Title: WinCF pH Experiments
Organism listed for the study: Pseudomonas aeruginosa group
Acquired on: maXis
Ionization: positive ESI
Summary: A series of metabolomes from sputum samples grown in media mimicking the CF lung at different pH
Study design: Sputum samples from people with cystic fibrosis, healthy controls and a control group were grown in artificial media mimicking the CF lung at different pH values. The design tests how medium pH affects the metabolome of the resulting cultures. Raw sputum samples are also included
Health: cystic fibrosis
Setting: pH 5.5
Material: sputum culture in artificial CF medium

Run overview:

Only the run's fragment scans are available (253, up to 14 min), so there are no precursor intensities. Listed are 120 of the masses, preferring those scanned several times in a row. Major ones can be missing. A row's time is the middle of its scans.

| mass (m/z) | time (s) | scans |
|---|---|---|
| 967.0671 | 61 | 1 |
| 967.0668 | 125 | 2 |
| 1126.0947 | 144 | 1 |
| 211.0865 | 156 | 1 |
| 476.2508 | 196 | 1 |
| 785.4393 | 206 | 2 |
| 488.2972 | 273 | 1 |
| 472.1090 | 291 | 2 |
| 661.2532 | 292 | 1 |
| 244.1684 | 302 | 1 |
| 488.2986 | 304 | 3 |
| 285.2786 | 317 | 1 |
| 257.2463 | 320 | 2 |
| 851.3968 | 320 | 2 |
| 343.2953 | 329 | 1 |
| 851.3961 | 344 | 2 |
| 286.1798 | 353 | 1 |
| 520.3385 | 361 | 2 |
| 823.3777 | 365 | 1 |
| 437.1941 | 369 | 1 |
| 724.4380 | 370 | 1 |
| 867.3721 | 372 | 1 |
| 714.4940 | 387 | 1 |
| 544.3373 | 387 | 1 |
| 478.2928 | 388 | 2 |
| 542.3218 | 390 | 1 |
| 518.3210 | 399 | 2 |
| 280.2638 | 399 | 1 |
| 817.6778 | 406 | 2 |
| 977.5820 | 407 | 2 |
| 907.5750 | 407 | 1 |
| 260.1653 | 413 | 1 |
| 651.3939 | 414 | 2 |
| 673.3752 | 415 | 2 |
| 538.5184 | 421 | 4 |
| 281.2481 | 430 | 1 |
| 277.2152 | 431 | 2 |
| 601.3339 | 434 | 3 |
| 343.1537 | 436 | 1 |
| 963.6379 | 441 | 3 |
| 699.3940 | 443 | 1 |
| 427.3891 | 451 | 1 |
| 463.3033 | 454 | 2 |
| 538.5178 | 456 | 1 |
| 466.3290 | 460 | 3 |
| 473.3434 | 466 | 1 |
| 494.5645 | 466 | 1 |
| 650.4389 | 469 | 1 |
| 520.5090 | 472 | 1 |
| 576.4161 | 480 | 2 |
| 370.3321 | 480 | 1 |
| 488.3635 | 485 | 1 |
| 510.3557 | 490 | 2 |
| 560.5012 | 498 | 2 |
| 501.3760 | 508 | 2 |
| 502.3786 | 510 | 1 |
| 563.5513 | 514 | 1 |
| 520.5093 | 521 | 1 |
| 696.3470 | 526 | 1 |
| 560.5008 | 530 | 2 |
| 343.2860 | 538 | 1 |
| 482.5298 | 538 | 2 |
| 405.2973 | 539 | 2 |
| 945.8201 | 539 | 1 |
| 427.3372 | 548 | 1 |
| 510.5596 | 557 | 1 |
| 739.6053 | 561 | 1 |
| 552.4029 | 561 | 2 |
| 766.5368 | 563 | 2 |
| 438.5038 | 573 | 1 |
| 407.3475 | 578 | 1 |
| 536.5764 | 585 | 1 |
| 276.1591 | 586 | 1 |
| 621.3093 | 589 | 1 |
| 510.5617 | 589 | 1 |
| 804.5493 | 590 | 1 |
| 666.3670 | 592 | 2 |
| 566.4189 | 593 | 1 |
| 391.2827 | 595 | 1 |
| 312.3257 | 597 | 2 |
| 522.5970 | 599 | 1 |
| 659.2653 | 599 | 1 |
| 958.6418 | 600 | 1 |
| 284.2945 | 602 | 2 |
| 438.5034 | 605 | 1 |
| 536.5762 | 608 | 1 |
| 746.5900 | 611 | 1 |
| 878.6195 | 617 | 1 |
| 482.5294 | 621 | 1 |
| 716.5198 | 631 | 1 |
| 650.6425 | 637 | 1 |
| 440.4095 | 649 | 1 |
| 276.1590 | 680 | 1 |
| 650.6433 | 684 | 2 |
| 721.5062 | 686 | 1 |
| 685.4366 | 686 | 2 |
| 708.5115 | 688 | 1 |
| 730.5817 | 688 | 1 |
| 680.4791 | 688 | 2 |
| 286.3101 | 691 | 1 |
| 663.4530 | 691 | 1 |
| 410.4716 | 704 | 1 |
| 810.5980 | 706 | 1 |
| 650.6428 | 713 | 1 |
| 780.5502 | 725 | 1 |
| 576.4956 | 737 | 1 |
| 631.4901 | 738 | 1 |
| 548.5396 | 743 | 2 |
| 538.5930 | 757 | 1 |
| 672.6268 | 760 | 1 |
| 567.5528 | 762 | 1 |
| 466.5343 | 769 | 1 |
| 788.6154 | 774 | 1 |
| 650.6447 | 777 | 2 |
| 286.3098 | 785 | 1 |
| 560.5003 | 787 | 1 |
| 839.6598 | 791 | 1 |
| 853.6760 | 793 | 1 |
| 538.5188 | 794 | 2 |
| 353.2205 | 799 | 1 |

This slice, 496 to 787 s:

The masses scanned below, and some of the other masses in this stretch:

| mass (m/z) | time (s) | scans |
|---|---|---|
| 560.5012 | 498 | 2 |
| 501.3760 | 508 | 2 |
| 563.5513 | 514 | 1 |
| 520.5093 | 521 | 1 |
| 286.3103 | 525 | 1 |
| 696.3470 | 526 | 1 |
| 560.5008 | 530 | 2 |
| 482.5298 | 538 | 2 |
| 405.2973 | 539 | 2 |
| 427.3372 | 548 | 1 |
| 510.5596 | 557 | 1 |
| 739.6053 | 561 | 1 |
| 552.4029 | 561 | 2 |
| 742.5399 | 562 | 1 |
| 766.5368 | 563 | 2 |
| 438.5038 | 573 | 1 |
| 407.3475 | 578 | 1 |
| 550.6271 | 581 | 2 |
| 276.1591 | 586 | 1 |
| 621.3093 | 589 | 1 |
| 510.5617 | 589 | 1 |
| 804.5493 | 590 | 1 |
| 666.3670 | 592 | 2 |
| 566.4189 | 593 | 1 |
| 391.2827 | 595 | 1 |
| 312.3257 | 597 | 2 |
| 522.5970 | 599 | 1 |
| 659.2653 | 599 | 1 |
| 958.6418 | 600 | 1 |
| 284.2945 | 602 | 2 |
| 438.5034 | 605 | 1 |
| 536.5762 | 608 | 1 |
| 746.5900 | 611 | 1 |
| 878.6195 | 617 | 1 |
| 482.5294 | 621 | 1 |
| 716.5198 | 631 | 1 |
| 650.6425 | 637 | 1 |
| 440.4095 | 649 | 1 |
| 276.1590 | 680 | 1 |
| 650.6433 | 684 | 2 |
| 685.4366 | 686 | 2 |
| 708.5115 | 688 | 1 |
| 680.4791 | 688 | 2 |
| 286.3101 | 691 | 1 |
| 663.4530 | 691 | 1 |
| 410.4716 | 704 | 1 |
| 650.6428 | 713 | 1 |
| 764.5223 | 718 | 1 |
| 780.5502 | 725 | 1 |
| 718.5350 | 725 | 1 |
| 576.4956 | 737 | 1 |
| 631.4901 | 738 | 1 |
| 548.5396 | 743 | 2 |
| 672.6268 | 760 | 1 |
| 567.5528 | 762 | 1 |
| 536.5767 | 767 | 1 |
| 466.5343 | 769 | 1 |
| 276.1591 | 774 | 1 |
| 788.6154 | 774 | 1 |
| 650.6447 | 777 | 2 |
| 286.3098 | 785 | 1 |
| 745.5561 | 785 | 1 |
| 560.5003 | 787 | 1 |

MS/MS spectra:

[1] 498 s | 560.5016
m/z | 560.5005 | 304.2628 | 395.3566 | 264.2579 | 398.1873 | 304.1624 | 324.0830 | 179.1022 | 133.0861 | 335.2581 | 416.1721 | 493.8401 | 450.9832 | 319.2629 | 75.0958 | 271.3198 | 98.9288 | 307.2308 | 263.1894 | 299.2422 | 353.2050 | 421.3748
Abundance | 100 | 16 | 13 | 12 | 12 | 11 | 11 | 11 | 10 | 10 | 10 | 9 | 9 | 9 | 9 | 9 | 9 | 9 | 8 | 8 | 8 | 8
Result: Ion formula C34H67NNaO3+; adduct and structure open. This ion alone may not settle the call.

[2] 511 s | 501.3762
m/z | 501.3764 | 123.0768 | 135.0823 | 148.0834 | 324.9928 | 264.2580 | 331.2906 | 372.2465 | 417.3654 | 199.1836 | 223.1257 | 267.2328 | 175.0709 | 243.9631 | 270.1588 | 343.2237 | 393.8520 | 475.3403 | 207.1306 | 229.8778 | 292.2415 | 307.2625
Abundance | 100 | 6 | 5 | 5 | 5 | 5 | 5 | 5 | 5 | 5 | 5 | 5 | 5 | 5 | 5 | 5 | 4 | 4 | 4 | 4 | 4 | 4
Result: Best ion formula, uncertain: C26H54NaO7+. This ion alone may not settle the call.

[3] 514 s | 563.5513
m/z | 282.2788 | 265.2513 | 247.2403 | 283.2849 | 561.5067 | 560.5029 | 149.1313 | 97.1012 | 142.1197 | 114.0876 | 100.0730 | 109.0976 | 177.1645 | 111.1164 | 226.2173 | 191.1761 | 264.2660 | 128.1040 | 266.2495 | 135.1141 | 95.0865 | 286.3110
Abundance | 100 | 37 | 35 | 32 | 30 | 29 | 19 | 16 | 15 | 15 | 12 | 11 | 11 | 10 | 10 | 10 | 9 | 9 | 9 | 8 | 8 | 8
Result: Best ion formula, uncertain: C36H71N2O2+.
Assigned peaks: m/z 286.3110 C18H40NO+; m/z 282.2788 C18H36NO+; m/z 265.2513 C18H33O+; m/z 247.2403 C18H31+; m/z 226.2173 C14H28NO+; m/z 191.1761 C9H23N2O2+; m/z 177.1645 C13H21+; m/z 149.1313 C11H17+; m/z 111.1164 C8H15+; m/z 97.1012 C7H13+

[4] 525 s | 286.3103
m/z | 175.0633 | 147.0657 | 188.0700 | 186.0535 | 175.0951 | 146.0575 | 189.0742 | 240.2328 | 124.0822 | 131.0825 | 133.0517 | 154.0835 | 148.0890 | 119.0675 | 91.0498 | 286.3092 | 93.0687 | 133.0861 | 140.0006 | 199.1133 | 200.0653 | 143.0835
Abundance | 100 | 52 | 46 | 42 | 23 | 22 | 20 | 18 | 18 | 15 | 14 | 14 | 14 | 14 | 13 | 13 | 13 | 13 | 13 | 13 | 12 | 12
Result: No formula scored well. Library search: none.

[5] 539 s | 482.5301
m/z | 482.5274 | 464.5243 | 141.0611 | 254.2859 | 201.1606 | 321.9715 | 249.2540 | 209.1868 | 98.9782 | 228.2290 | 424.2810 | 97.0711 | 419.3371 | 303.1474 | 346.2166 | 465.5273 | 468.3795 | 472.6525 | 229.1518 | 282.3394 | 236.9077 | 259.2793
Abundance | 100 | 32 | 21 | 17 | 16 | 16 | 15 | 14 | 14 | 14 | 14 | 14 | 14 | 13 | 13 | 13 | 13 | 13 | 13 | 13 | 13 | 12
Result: Ion formula C32H68NO+; adduct and structure open. A better scan would help confirm this. Some main peaks are unassigned, so the spectrum may be mixed.

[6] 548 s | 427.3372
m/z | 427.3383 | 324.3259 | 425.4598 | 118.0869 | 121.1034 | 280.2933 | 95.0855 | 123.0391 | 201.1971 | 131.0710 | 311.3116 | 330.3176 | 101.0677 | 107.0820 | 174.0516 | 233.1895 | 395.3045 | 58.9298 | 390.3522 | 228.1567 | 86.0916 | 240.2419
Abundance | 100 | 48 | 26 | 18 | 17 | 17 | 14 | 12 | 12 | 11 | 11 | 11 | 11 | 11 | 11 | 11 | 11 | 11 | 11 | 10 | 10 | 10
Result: Fragments with one fitting formula: 131.0710 C6H11O3+, 118.0869 C5H12NO2+, 95.0855 C7H11+. No formula scored well. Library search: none.

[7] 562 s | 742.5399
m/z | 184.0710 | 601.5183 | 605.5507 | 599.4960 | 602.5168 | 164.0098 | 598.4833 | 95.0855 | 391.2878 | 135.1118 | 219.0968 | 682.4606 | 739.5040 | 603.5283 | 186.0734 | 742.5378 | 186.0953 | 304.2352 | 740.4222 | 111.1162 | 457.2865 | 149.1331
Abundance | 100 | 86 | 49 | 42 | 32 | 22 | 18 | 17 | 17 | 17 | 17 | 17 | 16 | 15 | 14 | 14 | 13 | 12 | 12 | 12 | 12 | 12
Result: Ion formula C41H77NO8P+; adduct and structure open.
Assigned peaks: m/z 742.5378 precursor; m/z 605.5507 C39H73O4+; m/z 601.5183 C39H69O4+; m/z 391.2878 C27H37NO+•; m/z 164.0098 C4H7NO4P+; m/z 149.1331 C11H17+; m/z 111.1162 C8H15+; m/z 95.0855 C7H11+

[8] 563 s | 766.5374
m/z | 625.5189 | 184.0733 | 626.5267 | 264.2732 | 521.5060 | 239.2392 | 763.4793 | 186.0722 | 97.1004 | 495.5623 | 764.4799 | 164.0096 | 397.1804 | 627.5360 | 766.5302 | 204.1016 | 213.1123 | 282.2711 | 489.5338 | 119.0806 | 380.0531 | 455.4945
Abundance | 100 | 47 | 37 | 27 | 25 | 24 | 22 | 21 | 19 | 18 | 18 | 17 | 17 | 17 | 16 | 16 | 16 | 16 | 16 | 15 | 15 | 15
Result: Best ion formula, uncertain: C43H77NO8P+.

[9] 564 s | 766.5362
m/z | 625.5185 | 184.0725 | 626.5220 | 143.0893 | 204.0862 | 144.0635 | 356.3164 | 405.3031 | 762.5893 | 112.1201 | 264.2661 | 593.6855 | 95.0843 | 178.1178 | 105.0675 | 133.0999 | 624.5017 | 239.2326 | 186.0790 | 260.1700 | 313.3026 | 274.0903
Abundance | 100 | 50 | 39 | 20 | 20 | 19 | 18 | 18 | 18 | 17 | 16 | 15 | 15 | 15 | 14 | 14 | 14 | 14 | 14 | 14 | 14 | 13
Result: Best ion formula, uncertain: C43H77NO8P+.
Assigned peaks: m/z 625.5185 C41H69O4+; m/z 405.3031 C28H39NO+•; m/z 356.3164 C21H42NO3+; m/z 204.0862 C8H14NO5+

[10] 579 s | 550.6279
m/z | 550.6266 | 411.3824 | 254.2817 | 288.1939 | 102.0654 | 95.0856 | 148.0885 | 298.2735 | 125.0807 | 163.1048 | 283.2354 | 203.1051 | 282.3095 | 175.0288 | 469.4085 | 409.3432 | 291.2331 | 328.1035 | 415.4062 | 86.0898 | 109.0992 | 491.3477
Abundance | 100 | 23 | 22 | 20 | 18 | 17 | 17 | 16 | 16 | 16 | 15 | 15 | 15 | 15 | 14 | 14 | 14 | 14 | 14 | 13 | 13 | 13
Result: Best ion formula, uncertain: C38H80N+. Some main peaks are unassigned, so the spectrum may be mixed.

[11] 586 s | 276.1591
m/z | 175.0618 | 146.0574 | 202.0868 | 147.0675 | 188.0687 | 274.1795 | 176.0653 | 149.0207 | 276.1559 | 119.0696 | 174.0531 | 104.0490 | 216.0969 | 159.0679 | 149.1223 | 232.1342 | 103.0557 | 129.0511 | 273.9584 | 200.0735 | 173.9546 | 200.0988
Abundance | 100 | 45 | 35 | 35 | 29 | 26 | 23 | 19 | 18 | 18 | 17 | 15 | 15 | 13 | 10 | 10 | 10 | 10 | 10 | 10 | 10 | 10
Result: C16H22NO3+; most likely C16H21NO3 as [M+H]+. No structure assigned.
Chance of each structure for C16H21NO3 [M+H]+: 3-hydroxy-2-(7-hydroxyheptyl)-1H-quinolin-4-one, OCCCCCCCc1nc2ccccc2c(O)c1O (in silico), p=0.08; CCCC(O)CCCc1nc2ccccc2c(O)c1O (in silico), p=0.03; something else, p=0.89
Assigned peaks: m/z 276.1559 precursor; m/z 232.1342 C14H18NO2+; m/z 202.0868 C12H12NO2+; m/z 175.0618 C10H9NO2+•; m/z 159.0679 C10H9NO+•; m/z 147.0675 C9H9NO+•; m/z 119.0696 C5H11O3+; m/z 104.0490 C7H6N+

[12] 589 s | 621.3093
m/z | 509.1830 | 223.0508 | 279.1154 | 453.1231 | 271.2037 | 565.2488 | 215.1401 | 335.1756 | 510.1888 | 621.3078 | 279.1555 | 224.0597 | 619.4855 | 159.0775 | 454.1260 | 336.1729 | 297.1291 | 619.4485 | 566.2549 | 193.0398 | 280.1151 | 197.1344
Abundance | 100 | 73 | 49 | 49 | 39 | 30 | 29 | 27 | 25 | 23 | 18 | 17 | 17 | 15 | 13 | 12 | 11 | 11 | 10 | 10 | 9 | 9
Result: [M+H]+ of C33H50O7P2; a weak lead is CC(C)(C)c1ccc(OP2OCC3(CO2)COP(=O)(Oc2ccc(C(C)(C)C)cc2C(C)(C)C)OC3)c(C(C)(C)C)c1 or something close to it.
Chance of each structure for C33H50O7P2 [M+H]+: CC(C)(C)c1ccc(OP2OCC3(CO2)COP(=O)(Oc2ccc(C(C)(C)C)cc2C(C)(C)C)OC3)c(C(C)(C)C)c1, p=0.35; something else, p=0.65
Assigned peaks: m/z 621.3078 precursor; m/z 565.2488 C29H43O7P2+; m/z 509.1830 C25H35O7P2+; m/z 453.1231 C21H27O7P2+; m/z 336.1729 C22H24O3+•; m/z 271.2037 C19H27O+; m/z 224.0597 C11H13O3P+•; m/z 223.0508 C11H12O3P+

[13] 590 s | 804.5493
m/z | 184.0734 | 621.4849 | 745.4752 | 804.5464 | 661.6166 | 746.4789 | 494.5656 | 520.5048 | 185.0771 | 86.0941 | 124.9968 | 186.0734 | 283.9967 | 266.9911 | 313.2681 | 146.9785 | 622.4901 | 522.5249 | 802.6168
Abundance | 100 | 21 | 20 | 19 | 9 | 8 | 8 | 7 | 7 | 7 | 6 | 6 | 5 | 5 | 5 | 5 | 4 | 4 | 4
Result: Likely the lipid PC 38:7 (C46H78NO8P, [M+H]+).
Assigned peaks: m/z 804.5464 precursor; m/z 745.4752 C43H70O8P+; m/z 522.5249 C34H68NO2+; m/z 520.5048 C34H66NO2+; m/z 494.5656 C34H72N+; m/z 283.9967 C10H7NO7P+

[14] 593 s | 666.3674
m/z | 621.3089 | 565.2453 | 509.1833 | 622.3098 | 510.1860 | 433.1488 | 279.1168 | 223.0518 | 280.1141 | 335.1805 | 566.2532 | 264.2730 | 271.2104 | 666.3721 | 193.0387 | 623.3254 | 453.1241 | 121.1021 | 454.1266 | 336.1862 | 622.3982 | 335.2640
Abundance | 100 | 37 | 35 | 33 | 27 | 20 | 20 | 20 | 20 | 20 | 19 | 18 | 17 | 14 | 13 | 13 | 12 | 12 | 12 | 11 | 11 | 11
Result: Losses from the precursor: C2H7N to 621.3089. Fragments with one fitting formula: 121.1021 C9H13+. No formula scored well. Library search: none.

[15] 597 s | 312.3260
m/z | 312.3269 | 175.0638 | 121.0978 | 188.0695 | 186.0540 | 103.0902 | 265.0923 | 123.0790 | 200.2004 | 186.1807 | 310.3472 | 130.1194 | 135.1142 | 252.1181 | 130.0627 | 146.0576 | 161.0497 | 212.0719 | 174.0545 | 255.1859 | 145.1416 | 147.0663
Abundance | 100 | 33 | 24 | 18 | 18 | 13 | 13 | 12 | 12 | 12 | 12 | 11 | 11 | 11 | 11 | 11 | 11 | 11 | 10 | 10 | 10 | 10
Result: Best ion formula, uncertain: C20H42NO+. A better scan would help confirm this. Some main peaks are unassigned, so the spectrum may be mixed.

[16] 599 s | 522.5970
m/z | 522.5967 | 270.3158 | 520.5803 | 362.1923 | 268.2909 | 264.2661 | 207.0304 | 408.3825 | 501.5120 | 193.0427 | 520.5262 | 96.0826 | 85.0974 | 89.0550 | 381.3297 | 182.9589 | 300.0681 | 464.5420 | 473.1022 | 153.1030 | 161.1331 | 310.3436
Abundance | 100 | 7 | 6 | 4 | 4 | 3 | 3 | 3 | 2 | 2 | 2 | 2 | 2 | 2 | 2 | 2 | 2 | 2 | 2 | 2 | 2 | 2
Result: Ion formula C36H76N+; adduct and structure open.

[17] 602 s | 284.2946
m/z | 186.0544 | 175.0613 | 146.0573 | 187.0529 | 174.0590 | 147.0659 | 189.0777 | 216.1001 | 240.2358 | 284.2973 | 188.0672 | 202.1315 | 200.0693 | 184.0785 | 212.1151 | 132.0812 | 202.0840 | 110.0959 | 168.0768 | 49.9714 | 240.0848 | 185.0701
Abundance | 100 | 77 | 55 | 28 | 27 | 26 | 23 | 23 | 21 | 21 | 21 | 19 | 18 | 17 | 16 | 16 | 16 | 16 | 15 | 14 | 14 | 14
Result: Best ion formula, uncertain: C18H38NO+. Some main peaks are unassigned, so the spectrum may be mixed.

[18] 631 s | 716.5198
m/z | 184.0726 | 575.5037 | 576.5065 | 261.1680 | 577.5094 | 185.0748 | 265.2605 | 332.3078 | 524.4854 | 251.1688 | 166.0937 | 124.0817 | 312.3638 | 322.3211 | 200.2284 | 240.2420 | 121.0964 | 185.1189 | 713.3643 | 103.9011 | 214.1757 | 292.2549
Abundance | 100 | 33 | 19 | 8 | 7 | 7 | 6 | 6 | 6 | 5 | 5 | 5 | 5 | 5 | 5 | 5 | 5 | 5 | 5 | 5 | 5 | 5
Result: Ion formula C39H75NO8P+; adduct and structure open.
Assigned peaks: m/z 575.5037 C37H67O4+; m/z 524.4854 C36H62NO+; m/z 312.3638 C21H46N+; m/z 261.1680 C13H25O5+

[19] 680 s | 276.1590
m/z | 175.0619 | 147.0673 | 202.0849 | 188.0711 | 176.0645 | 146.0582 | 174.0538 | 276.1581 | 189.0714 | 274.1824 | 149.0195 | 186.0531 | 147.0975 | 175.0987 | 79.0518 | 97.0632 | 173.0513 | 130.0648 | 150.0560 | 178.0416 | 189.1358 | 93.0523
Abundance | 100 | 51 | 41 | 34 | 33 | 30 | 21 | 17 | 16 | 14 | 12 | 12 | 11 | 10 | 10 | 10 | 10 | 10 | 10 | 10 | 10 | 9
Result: C16H22NO3+; most likely C16H21NO3 as [M+H]+. No structure assigned.
Assigned peaks: m/z 276.1581 precursor; m/z 202.0849 C12H12NO2+; m/z 188.0711 C11H10NO2+; m/z 175.0987 C11H13NO+•; m/z 175.0619 C10H9NO2+•; m/z 174.0538 C10H8NO2+; m/z 147.0673 C9H9NO+•; m/z 130.0648 C9H8N+

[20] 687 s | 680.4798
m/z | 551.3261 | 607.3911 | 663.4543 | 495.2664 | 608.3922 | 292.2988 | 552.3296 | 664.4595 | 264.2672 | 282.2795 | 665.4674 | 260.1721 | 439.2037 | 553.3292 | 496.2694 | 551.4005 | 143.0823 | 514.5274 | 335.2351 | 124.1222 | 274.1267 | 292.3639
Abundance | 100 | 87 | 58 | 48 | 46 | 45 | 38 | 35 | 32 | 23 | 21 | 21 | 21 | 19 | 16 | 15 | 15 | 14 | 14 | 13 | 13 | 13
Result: Best ion formula, uncertain: C42H67NO4P+.
Assigned peaks: m/z 664.4595 C42H65O4P+•; m/z 663.4543 C42H64O4P+; m/z 607.3911 C38H56O4P+; m/z 551.3261 C34H48O4P+; m/z 495.2664 C30H40O4P+; m/z 439.2037 C26H32O4P+; m/z 292.2988 C20H38N+; m/z 282.2795 C18H36NO+; m/z 264.2672 C18H34N+

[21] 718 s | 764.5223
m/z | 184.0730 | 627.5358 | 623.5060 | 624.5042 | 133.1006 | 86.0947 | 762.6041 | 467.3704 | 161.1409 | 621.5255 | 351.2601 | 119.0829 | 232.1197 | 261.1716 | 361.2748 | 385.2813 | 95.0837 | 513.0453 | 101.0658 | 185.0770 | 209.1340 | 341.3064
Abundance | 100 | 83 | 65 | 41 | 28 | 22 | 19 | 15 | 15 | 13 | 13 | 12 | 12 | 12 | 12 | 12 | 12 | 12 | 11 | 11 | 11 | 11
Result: Ion formula C43H75NO8P+; adduct and structure open.
Assigned peaks: m/z 627.5358 C41H71O4+; m/z 623.5060 C41H67O4+; m/z 467.3704 C28H51O5+; m/z 361.2748 C23H37O3+; m/z 341.3064 C21H41O3+; m/z 261.1716 C16H23NO2+•; m/z 133.1006 C10H13+

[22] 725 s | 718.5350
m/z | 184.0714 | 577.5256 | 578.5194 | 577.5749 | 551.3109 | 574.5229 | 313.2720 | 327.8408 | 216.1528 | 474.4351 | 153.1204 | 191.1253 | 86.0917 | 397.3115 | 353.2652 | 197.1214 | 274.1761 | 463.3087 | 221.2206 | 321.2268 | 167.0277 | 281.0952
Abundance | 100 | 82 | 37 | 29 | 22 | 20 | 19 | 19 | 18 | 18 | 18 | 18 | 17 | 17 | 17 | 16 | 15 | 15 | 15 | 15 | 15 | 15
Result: PC 31:1, C39H76NO8P, [M+H]+; phosphatidylcholine by its class-specific fragments. Only the total of carbons and double bonds is known.
Assigned peaks: m/z 313.2720 C19H37O3+

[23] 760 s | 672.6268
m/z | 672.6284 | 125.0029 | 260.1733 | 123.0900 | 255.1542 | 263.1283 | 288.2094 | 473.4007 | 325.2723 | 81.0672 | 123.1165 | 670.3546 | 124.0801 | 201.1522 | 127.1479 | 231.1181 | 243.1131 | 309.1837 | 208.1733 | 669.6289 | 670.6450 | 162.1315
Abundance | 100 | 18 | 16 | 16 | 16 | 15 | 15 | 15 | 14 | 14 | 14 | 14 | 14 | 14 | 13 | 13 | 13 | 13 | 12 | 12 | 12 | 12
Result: Ion formula C42H83NNaO3+; adduct and structure open. This ion alone may not settle the call.

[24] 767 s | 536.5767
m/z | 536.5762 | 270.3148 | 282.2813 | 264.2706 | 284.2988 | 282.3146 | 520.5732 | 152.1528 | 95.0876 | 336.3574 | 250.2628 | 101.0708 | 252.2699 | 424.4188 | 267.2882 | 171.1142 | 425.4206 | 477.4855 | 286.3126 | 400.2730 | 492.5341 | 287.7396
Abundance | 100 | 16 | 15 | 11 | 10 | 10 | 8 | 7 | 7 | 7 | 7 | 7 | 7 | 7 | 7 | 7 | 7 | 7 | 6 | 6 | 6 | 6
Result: Best ion formula, uncertain: C36H74NO+. A better scan would help confirm this.

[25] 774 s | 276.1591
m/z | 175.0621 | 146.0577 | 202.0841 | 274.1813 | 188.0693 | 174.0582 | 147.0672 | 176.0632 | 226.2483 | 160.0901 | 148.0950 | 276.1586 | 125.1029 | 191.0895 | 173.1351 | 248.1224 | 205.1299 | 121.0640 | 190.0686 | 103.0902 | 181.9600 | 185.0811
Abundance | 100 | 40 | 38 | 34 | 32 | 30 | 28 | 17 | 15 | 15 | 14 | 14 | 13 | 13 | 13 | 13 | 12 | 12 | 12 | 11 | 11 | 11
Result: C16H22NO3+; most likely C16H21NO3 as [M+H]+. No structure assigned. Some main peaks are unassigned, so the spectrum may be mixed.

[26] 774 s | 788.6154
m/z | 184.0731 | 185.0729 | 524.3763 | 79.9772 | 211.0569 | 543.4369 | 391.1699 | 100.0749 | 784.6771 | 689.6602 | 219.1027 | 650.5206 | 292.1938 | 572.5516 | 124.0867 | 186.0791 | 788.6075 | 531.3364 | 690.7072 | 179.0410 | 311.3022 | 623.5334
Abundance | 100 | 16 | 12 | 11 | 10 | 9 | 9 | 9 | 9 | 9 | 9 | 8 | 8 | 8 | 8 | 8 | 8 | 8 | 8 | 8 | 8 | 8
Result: Likely the lipid PC 36:1 (C44H86NO8P, [M+H]+).
Assigned peaks: m/z 788.6075 precursor; m/z 219.1027 C13H15O3+; m/z 100.0749 C5H10NO+

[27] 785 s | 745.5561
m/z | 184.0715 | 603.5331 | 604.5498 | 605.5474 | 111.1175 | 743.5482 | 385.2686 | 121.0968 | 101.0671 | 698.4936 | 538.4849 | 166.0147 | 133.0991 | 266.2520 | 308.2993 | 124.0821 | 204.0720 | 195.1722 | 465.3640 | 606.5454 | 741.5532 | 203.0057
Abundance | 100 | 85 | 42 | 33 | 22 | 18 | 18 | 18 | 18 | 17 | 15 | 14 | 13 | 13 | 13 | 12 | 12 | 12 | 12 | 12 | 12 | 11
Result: Fragments with one fitting formula: 121.0968 C4H13N2O2+, 111.1175 C8H15+. No formula scored well. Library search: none.

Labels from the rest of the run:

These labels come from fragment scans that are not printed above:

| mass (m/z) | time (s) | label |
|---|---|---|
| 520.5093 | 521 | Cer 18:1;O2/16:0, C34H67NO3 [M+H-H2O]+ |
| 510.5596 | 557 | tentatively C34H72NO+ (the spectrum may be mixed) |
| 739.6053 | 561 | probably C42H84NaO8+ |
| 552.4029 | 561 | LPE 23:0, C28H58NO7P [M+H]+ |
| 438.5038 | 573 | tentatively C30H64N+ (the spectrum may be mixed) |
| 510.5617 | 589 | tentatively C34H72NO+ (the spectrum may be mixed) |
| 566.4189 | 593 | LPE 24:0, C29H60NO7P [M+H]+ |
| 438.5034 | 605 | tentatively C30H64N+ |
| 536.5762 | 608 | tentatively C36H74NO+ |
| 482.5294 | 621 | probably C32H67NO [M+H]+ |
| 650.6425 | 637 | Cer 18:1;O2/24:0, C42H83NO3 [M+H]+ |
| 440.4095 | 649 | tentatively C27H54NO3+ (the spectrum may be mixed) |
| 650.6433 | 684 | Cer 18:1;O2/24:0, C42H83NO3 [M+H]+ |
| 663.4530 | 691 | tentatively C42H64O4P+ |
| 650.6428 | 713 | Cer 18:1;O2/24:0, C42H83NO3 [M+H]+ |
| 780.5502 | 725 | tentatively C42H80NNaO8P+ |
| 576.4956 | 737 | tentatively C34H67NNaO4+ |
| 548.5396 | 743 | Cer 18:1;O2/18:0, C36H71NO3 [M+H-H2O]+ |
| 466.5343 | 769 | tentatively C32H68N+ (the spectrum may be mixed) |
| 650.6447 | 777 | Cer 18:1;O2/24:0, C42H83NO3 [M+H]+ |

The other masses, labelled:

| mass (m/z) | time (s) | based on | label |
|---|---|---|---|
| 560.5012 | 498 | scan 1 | probably C34H67NNaO3+ |
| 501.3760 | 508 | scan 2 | tentatively C26H54NaO7+ |
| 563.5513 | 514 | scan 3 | tentatively C36H71N2O2+ |
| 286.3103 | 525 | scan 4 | unassigned |
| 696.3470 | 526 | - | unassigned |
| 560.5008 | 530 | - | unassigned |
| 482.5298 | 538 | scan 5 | probably C32H68NO+ (the spectrum may be mixed) |
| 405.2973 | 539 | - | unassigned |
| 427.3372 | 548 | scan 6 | unassigned |
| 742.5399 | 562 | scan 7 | C41H77NO8P+ |
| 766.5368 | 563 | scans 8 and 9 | tentatively C43H77NO8P+ |
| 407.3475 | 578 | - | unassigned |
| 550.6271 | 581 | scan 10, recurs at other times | tentatively C38H80N+ (the spectrum may be mixed) (perhaps background, or a peak's tail) |
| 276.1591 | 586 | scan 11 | probably C16H21NO3 [M+H]+ |
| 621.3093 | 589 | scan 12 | tentatively CC(C)(C)c1ccc(OP2OCC3(CO2)COP(=O)(Oc2ccc(C(C)(C)C)cc2C(C)(C)C)OC3)c(C(C)(C)C)c1 or an isomer, C33H50O7P2 [M+H]+, usually a lab contaminant |
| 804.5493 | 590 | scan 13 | likely PC 38:7, C46H78NO8P [M+H]+ |
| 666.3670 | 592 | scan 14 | unassigned |
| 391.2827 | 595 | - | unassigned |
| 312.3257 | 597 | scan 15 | tentatively C20H42NO+ (the spectrum may be mixed) |
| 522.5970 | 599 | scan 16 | probably C36H76N+ |
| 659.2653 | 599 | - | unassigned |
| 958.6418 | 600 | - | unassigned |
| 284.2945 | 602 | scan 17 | tentatively C18H38NO+ (the spectrum may be mixed) |
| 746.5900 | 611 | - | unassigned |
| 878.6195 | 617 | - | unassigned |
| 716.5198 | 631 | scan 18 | C39H75NO8P+ |
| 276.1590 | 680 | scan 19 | probably C16H21NO3 [M+H]+ |
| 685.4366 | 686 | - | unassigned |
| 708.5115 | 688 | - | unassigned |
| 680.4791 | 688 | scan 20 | tentatively C42H67NO4P+ |
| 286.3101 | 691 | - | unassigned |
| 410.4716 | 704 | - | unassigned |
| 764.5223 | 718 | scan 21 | C43H75NO8P+ |
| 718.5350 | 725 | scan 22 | PC 31:1, C39H76NO8P [M+H]+ |
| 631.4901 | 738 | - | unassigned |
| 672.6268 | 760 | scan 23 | probably C42H83NNaO3+ |
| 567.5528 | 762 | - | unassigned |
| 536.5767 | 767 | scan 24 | tentatively C36H74NO+ |
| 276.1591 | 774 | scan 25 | probably C16H21NO3 [M+H]+ (the spectrum may be mixed) |
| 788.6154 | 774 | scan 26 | likely PC 36:1, C44H86NO8P [M+H]+ |
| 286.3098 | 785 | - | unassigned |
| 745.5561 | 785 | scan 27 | unassigned |
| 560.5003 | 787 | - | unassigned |